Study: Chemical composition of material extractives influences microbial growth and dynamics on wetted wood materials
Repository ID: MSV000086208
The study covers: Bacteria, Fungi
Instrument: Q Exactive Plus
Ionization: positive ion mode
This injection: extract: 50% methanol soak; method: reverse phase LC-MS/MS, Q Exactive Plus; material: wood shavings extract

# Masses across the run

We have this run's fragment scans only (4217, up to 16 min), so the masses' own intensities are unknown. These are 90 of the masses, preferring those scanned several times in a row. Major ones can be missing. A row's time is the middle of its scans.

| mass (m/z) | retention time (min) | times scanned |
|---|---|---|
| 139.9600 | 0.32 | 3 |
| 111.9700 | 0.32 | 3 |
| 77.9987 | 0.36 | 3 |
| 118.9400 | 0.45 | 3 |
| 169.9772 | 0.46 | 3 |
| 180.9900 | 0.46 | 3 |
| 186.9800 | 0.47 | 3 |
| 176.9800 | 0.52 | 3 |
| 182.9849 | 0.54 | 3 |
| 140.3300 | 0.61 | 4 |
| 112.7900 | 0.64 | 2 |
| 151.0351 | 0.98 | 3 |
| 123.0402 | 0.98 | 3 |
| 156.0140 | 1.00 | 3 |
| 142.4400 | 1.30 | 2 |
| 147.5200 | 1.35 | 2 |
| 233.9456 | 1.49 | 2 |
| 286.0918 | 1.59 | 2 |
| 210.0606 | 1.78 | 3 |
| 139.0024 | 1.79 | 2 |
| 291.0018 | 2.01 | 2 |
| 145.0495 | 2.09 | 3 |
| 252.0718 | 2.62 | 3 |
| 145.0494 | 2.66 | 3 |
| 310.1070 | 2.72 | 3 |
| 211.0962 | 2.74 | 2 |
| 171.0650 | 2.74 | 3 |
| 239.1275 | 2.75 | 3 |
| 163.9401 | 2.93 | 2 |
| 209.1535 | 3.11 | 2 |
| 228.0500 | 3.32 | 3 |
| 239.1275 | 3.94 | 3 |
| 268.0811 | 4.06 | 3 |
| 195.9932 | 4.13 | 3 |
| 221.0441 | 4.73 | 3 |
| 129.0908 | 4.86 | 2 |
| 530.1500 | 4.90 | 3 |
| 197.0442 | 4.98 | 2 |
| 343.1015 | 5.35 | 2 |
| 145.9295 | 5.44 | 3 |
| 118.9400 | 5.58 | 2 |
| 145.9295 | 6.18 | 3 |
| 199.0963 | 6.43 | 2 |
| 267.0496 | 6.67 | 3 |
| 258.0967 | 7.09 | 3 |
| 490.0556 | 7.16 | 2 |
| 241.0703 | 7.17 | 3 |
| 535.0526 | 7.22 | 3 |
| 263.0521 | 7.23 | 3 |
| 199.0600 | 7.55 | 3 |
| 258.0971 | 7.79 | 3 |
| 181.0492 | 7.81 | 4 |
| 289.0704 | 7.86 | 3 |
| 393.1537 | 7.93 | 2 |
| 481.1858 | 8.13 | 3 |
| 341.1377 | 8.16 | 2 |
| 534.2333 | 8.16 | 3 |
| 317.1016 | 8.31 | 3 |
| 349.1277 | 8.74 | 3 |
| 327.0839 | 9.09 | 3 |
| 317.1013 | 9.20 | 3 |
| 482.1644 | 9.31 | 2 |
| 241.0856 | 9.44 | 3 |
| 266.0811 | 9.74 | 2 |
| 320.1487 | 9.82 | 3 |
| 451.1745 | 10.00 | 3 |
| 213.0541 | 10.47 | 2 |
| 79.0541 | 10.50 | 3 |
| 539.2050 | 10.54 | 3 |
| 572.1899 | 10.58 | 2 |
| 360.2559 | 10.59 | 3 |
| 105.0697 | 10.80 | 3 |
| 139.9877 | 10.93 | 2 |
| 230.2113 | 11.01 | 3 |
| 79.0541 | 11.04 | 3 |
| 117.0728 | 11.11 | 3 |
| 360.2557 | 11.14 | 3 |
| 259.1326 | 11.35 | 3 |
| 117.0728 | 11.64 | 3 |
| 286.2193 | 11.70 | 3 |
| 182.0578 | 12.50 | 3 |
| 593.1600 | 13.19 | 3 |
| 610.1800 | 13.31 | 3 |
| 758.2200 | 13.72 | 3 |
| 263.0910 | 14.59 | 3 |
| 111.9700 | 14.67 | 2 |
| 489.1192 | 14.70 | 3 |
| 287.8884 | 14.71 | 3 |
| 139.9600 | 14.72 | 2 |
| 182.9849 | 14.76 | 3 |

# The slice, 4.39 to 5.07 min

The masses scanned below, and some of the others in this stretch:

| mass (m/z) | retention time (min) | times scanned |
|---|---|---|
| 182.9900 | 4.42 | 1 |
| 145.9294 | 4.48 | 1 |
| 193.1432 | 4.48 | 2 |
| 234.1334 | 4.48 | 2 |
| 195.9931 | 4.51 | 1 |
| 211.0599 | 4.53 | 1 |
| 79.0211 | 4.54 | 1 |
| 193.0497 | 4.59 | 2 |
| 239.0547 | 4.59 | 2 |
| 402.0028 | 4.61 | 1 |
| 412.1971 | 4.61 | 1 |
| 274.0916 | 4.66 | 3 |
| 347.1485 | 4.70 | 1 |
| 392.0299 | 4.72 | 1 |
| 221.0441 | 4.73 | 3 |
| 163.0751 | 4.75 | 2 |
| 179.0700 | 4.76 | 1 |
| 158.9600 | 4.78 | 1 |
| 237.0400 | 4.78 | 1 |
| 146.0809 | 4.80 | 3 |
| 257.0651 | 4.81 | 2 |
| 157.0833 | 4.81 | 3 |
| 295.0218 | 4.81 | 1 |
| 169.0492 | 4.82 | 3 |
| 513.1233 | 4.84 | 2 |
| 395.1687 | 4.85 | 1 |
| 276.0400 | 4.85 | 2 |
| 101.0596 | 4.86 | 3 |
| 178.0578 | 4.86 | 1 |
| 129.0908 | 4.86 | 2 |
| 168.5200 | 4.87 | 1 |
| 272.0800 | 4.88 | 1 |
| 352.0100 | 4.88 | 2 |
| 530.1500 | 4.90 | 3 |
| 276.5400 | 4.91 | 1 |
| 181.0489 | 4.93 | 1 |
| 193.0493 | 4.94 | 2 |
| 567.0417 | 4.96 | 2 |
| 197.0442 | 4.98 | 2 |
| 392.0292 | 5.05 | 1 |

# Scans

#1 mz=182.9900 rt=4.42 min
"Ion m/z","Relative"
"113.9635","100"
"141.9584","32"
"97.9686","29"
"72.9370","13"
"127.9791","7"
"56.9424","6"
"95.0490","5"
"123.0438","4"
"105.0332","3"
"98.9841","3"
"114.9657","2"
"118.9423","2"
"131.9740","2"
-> Reads as inorganic or metal-containing ion.

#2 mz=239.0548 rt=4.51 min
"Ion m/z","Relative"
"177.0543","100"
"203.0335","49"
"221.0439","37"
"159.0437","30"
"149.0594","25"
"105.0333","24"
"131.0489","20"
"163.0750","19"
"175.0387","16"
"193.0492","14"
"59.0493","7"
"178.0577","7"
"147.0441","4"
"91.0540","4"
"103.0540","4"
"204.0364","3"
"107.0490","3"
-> Losses from the precursor: H2O to 221.0439, 2 H2O to 203.0335, CH2O2 to 193.0492, CH2O2 + H2O to 175.0387. Assigned ions: 221.0439 C11H9O5+, 203.0335 C11H7O4+, 177.0543 C10H9O3+, 159.0437 C10H7O2+. Ion C11H11O6+, likely [M+H]+ of C11H10O6; structure open.

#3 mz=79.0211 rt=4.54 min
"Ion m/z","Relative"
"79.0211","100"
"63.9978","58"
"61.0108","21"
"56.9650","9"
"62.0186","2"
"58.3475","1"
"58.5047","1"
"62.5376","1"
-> Losses from the precursor: H2O to 61.0108. [M+H]+ of C2H6OS; probably Dimethyl sulfoxide, C[S+](C)[O-] or a near isomer.
Possible structures for C2H6OS [M+H]+ (probability):
  Dimethyl sulfoxide, C[S+](C)[O-] 0.45
  none of these 0.55

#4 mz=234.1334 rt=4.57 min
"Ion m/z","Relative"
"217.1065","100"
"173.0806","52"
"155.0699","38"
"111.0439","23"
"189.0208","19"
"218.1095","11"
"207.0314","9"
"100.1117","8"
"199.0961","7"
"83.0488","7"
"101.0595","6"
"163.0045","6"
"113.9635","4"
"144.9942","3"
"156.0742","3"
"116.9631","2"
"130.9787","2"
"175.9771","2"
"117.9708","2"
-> Losses from the precursor: NH3 to 217.1065. Assigned ions: 217.1065 C10H17O5+, 173.0806 C8H13O4+, 155.0699 C8H11O3+, 111.0439 C6H7O2+. [M+NH4]+ of C10H16O5, probably Lactone G (AA-DEG), O=C1CCCCC(=O)OCCOCCO1.
Possible structures for C10H16O5 [M+NH4]+ (probability):
  Lactone G (AA-DEG), O=C1CCCCC(=O)OCCOCCO1 0.82
  none of these 0.18

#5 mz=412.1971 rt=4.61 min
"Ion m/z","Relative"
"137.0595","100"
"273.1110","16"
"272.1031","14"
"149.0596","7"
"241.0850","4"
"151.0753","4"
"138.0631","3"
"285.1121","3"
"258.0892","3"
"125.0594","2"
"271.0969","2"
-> Fragment formulas: 149.0596 C9H9O2+, 137.0595 C8H9O2+. Ion C20H30NO8+, likely [M+NH4]+ of C20H26O8; structure open.

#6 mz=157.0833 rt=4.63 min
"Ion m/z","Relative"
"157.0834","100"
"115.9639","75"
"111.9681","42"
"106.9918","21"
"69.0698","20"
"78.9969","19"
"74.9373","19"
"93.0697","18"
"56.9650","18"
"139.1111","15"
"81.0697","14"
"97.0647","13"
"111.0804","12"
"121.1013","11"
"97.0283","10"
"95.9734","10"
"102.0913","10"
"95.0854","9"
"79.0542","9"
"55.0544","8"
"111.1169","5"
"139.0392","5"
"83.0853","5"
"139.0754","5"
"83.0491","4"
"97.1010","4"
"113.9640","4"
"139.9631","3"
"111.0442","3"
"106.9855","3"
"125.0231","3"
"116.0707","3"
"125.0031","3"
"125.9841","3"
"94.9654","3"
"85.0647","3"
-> Tentative composition C6H14NaO3+. The call may need more than this one scan. Some main peaks are unassigned, so the spectrum may be mixed.

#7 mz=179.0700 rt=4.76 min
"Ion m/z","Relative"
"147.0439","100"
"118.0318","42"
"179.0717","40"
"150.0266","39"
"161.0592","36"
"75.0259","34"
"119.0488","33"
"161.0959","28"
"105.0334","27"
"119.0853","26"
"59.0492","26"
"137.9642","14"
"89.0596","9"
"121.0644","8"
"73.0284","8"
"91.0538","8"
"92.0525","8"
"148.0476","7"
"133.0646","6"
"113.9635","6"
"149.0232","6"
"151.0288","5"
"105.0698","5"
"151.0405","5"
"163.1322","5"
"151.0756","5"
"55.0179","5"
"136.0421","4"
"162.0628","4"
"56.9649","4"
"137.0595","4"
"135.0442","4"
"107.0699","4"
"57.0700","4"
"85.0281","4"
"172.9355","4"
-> Losses from the precursor: H2O to 161.0592, CH4O to 147.0439, C2H4O2 to 119.0488. Fragments: 161.0592 C10H9O2+, 147.0439 C9H7O2+. Ion C10H11O3+, likely [M+H]+ of C10H10O3; structure open.
Possible structures for C10H10O3 [M+H]+ (probability):
  Methyl 4-hydroxycinnamate, COC(=O)C=Cc1ccc(O)cc1 0.28
  methyl 6-oxo-3a,6a-dihydro-3H-pentalene-1-carboxylate, COC(=O)C1=CCC2C=CC(=O)C12 0.05
  Coniferyl aldehyde, COc1cc(C=CC=O)ccc1O 0.05
  none of these 0.62

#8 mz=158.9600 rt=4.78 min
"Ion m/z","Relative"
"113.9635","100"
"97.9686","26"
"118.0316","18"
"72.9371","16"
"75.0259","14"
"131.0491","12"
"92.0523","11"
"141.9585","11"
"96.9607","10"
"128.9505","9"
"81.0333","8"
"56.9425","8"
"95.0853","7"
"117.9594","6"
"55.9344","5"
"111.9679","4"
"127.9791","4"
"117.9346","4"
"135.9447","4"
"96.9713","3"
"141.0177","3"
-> Reads as inorganic or metal-containing ion.

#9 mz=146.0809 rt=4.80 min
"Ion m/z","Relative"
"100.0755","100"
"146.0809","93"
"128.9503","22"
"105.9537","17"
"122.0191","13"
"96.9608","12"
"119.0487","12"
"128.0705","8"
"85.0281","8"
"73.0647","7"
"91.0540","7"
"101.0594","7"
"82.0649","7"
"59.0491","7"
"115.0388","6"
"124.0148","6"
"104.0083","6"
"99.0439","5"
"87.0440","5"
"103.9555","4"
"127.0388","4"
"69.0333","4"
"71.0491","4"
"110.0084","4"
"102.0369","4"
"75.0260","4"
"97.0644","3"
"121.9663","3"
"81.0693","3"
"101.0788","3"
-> Assigned ions: 128.0705 C6H10NO2+, 100.0755 C5H10NO+, 85.0281 C4H5O2+, 73.0647 C4H9O+. Ion C6H12NO3+, likely [M+H]+ of C6H11NO3; structure open. Class: Carboxylic acids and derivatives.
Possible structures for C6H11NO3 [M+H]+ (probability):
  CN1CC(O)CC1C(=O)O 0.04
  O=C(O)C1CCC(O)CN1 0.04
  O=C(O)C1CC(O)CCN1 0.03
  none of these 0.89

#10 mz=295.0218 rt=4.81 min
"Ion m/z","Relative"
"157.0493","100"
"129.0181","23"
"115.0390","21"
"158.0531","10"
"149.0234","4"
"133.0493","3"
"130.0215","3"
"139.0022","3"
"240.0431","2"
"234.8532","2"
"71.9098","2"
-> Ion C11H12KO7+, likely [M+K]+ of C11H12O7; structure open. This ion alone may not settle the call.

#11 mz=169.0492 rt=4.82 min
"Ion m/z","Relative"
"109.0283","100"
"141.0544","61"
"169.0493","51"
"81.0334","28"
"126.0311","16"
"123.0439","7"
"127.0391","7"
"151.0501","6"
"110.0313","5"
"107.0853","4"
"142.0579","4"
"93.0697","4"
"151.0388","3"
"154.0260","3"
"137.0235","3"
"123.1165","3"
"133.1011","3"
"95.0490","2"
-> Assigned ions: 141.0544 C7H9O3+, 109.0283 C6H5O2+, 81.0334 C5H5O+. Ion C8H9O4+, likely [M+H]+ of C8H8O4; structure open.
Possible structures for C8H8O4 [M+H]+ (probability):
  2,6-Dimethoxyquinone, COC1=CC(=O)C=C(OC)C1=O 0.16
  2,5-Dimethoxy-1,4-benzoquinone, COC1=CC(=O)C(OC)=CC1=O 0.10
  4,5-dimethoxycyclohexa-3,5-diene-1,2-dione, COC1=CC(=O)C(=O)C=C1OC 0.04
  3,5-dimethoxycyclohexa-3,5-diene-1,2-dione, COC1=CC(=O)C(=O)C(OC)=C1 0.04
  none of these 0.66

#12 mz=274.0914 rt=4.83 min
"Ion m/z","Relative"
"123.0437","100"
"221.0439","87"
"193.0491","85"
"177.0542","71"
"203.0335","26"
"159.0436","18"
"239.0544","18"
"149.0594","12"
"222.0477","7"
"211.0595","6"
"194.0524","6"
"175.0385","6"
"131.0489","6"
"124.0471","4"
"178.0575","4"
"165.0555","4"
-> Peaks explained: 221.0439 C11H9O5+, 193.0491 C10H9O4+, 177.0542 C10H9O3+, 123.0437 C7H7O2+. Ion C11H16NO7+, likely [M+NH4]+ of C11H12O7; structure open.
Possible structures for C11H12O7 [M+NH4]+ (probability):
  2-[(3,4-dihydroxyphenyl)methyl]-2-hydroxybutanedioic acid, O=C(O)CC(O)(Cc1ccc(O)c(O)c1)C(=O)O 0.23
  none of these 0.77

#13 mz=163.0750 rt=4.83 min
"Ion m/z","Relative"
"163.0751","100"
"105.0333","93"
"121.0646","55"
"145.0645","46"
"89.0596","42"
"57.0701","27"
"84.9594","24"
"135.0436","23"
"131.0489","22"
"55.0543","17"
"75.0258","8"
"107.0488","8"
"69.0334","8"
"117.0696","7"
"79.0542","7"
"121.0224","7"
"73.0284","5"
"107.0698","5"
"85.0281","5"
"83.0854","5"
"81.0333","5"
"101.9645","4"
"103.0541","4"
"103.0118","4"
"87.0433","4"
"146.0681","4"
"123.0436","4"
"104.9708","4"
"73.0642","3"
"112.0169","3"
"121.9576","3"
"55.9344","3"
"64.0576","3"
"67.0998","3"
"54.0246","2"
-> Peaks explained: 145.0645 C10H9O+, 121.0646 C8H9O+, 105.0333 C7H5O+. Ion C10H11O2+, likely [M+H]+ of C10H10O2; structure open.
Possible structures for C10H10O2 [M+H]+ (probability):
  Benzoylacetone, CC(=O)CC(=O)c1ccccc1 0.35
  3-methoxy-2,3-dihydroinden-1-one, COC1CC(=O)c2ccccc21 0.04
  none of these 0.61

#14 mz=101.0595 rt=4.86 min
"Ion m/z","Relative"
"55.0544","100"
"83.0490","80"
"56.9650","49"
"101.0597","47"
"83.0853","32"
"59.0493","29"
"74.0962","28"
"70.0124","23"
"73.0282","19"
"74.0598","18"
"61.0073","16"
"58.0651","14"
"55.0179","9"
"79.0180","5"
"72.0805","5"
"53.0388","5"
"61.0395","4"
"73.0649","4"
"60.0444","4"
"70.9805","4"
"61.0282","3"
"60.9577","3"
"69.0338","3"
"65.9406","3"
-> Peaks explained: 83.0490 C5H7O+, 73.0282 C3H5O2+, 59.0493 C3H7O+, 55.0544 C4H7+. Ion C5H9O2+, likely [M+H]+ of C5H8O2; structure open.
Possible structures for C5H8O2 [M+H]+ (probability):
  Acetylacetone, CC(=O)CC(C)=O 0.25
  4-Oxopentanal, CC(=O)CCC=O 0.11
  Glutaraldehyde, O=CCCCC=O 0.07
  5-valerolactone, O=C1CCCCO1 0.06
  none of these 0.51

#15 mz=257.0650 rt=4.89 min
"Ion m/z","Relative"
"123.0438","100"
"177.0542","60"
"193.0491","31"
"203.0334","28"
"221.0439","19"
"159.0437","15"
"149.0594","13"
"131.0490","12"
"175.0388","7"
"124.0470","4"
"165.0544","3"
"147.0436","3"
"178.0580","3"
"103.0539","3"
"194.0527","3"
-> Ion C11H13O7+, likely [M+H]+ of C11H12O7; structure open.
Possible structures for C11H12O7 [M+H]+ (probability):
  2-[(3,4-dihydroxyphenyl)methyl]-2-hydroxybutanedioic acid, O=C(O)CC(O)(Cc1ccc(O)c(O)c1)C(=O)O 0.23
  Piscidic Acid, O=C(O)C(O)C(O)(Cc1ccc(O)cc1)C(=O)O 0.08
  none of these 0.69

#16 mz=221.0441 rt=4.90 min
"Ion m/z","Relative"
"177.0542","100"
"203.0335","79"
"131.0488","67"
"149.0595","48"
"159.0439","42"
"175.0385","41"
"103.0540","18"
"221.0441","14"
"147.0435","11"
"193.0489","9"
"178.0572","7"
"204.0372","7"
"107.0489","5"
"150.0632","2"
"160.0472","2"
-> Peaks explained: 203.0335 C11H7O4+, 177.0542 C10H9O3+. Composition C11H9O5+; not identified further.
Possible structures for C11H8O5 [M+H]+ (probability):
  3,5,7-trihydroxynaphthalene-1-carboxylic acid, O=C(O)c1cc(O)cc2c(O)cc(O)cc12 0.06
  7-Hydroxycoumarin-4-acetic acid, O=C(O)Cc1cc(=O)oc2cc(O)ccc12 0.06
  none of these 0.88

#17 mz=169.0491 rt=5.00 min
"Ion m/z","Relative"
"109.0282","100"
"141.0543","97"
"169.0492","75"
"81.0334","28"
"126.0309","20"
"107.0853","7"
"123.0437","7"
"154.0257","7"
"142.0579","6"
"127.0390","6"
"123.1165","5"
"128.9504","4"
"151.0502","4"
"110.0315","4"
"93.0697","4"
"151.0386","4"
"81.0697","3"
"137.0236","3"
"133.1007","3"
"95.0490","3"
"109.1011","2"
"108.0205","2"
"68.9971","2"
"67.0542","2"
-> Fragment formulas: 141.0543 C7H9O3+, 109.0282 C6H5O2+. Ion C8H9O4+, likely [M+H]+ of C8H8O4; structure open.
Possible structures for C8H8O4 [M+H]+ (probability):
  2,6-Dimethoxyquinone, COC1=CC(=O)C=C(OC)C1=O 0.16
  2,5-Dimethoxy-1,4-benzoquinone, COC1=CC(=O)C(OC)=CC1=O 0.10
  4,5-dimethoxycyclohexa-3,5-diene-1,2-dione, COC1=CC(=O)C(=O)C=C1OC 0.04
  3,5-dimethoxycyclohexa-3,5-diene-1,2-dione, COC1=CC(=O)C(=O)C(OC)=C1 0.04
  none of these 0.66

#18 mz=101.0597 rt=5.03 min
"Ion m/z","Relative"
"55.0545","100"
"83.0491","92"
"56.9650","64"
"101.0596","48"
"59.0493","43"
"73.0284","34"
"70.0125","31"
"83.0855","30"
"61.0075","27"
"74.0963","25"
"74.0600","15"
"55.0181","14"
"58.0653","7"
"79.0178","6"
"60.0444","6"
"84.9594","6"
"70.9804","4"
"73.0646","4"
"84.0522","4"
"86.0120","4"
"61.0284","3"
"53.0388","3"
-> Peaks explained: 83.0491 C5H7O+, 59.0493 C3H7O+, 55.0545 C4H7+. Ion C5H9O2+, likely [M+H]+ of C5H8O2; structure open.
Possible structures for C5H8O2 [M+H]+ (probability):
  Acetylacetone, CC(=O)CC(C)=O 0.35
  4-Oxopentanal, CC(=O)CCC=O 0.10
  Glutaraldehyde, O=CCCCC=O 0.09
  none of these 0.46

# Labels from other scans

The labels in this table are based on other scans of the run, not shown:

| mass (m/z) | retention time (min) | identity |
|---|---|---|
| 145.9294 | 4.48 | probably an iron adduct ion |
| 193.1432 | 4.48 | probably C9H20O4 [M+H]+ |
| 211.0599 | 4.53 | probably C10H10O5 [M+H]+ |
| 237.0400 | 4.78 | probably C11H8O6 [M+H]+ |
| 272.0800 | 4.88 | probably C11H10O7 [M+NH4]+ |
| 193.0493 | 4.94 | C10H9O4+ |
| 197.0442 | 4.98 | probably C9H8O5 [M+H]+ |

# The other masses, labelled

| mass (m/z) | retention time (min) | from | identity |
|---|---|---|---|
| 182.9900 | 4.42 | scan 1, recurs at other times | probably an inorganic or metal-containing ion (perhaps background, or a peak's tail) |
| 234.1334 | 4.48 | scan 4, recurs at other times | likely Lactone G (AA-DEG), C10H16O5 [M+NH4]+, usually a lab contaminant (perhaps background, or a peak's tail) |
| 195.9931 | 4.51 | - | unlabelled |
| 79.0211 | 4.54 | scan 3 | likely Dimethyl sulfoxide or an isomer, C2H6OS [M+H]+, usually a lab contaminant |
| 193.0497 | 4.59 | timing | probably [M+H-H2O]+ of the molecule that gives 211.0599 (C10H10O5) |
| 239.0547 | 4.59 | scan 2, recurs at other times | probably C11H10O6 [M+H]+ (perhaps background, or a peak's tail) |
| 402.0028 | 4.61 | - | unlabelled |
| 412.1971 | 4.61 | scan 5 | probably C20H26O8 [M+NH4]+ |
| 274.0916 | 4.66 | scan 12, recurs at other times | probably C11H12O7 [M+NH4]+ (perhaps background, or a peak's tail) |
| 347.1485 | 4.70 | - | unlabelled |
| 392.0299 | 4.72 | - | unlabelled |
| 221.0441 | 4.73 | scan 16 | C11H9O5+ |
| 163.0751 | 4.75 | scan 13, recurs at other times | probably C10H10O2 [M+H]+ (perhaps background, or a peak's tail) |
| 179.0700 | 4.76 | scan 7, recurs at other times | probably C10H10O3 [M+H]+ (perhaps background, or a peak's tail) |
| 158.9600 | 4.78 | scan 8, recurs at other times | probably an inorganic or metal-containing ion (perhaps background, or a peak's tail) |
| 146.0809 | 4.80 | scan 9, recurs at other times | probably C6H11NO3 [M+H]+ (perhaps background, or a peak's tail) |
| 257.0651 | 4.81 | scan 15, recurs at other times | probably C11H12O7 [M+H]+ (perhaps background, or a peak's tail) |
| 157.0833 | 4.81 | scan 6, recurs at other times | tentatively C6H14NaO3+ (the spectrum may be mixed) (perhaps background, or a peak's tail) |
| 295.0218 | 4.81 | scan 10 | probably C11H12O7 [M+K]+ |
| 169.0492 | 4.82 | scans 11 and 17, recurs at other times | probably C8H8O4 [M+H]+ (perhaps background, or a peak's tail) |
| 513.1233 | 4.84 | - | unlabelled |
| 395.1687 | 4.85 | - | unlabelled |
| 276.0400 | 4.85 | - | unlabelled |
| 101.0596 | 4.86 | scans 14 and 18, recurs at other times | probably C5H8O2 [M+H]+ (perhaps background, or a peak's tail) |
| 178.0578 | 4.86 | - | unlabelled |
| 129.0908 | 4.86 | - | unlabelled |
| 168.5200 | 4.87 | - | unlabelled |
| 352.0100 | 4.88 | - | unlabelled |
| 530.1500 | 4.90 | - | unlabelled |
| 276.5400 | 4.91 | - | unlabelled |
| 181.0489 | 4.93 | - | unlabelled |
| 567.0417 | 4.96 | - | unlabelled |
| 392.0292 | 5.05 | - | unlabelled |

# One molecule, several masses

- At 4.53 min, 2 masses probably come from one molecule, C10H10O5: 211.0599 [M+H]+ and 193.0497 [M+H-H2O]+.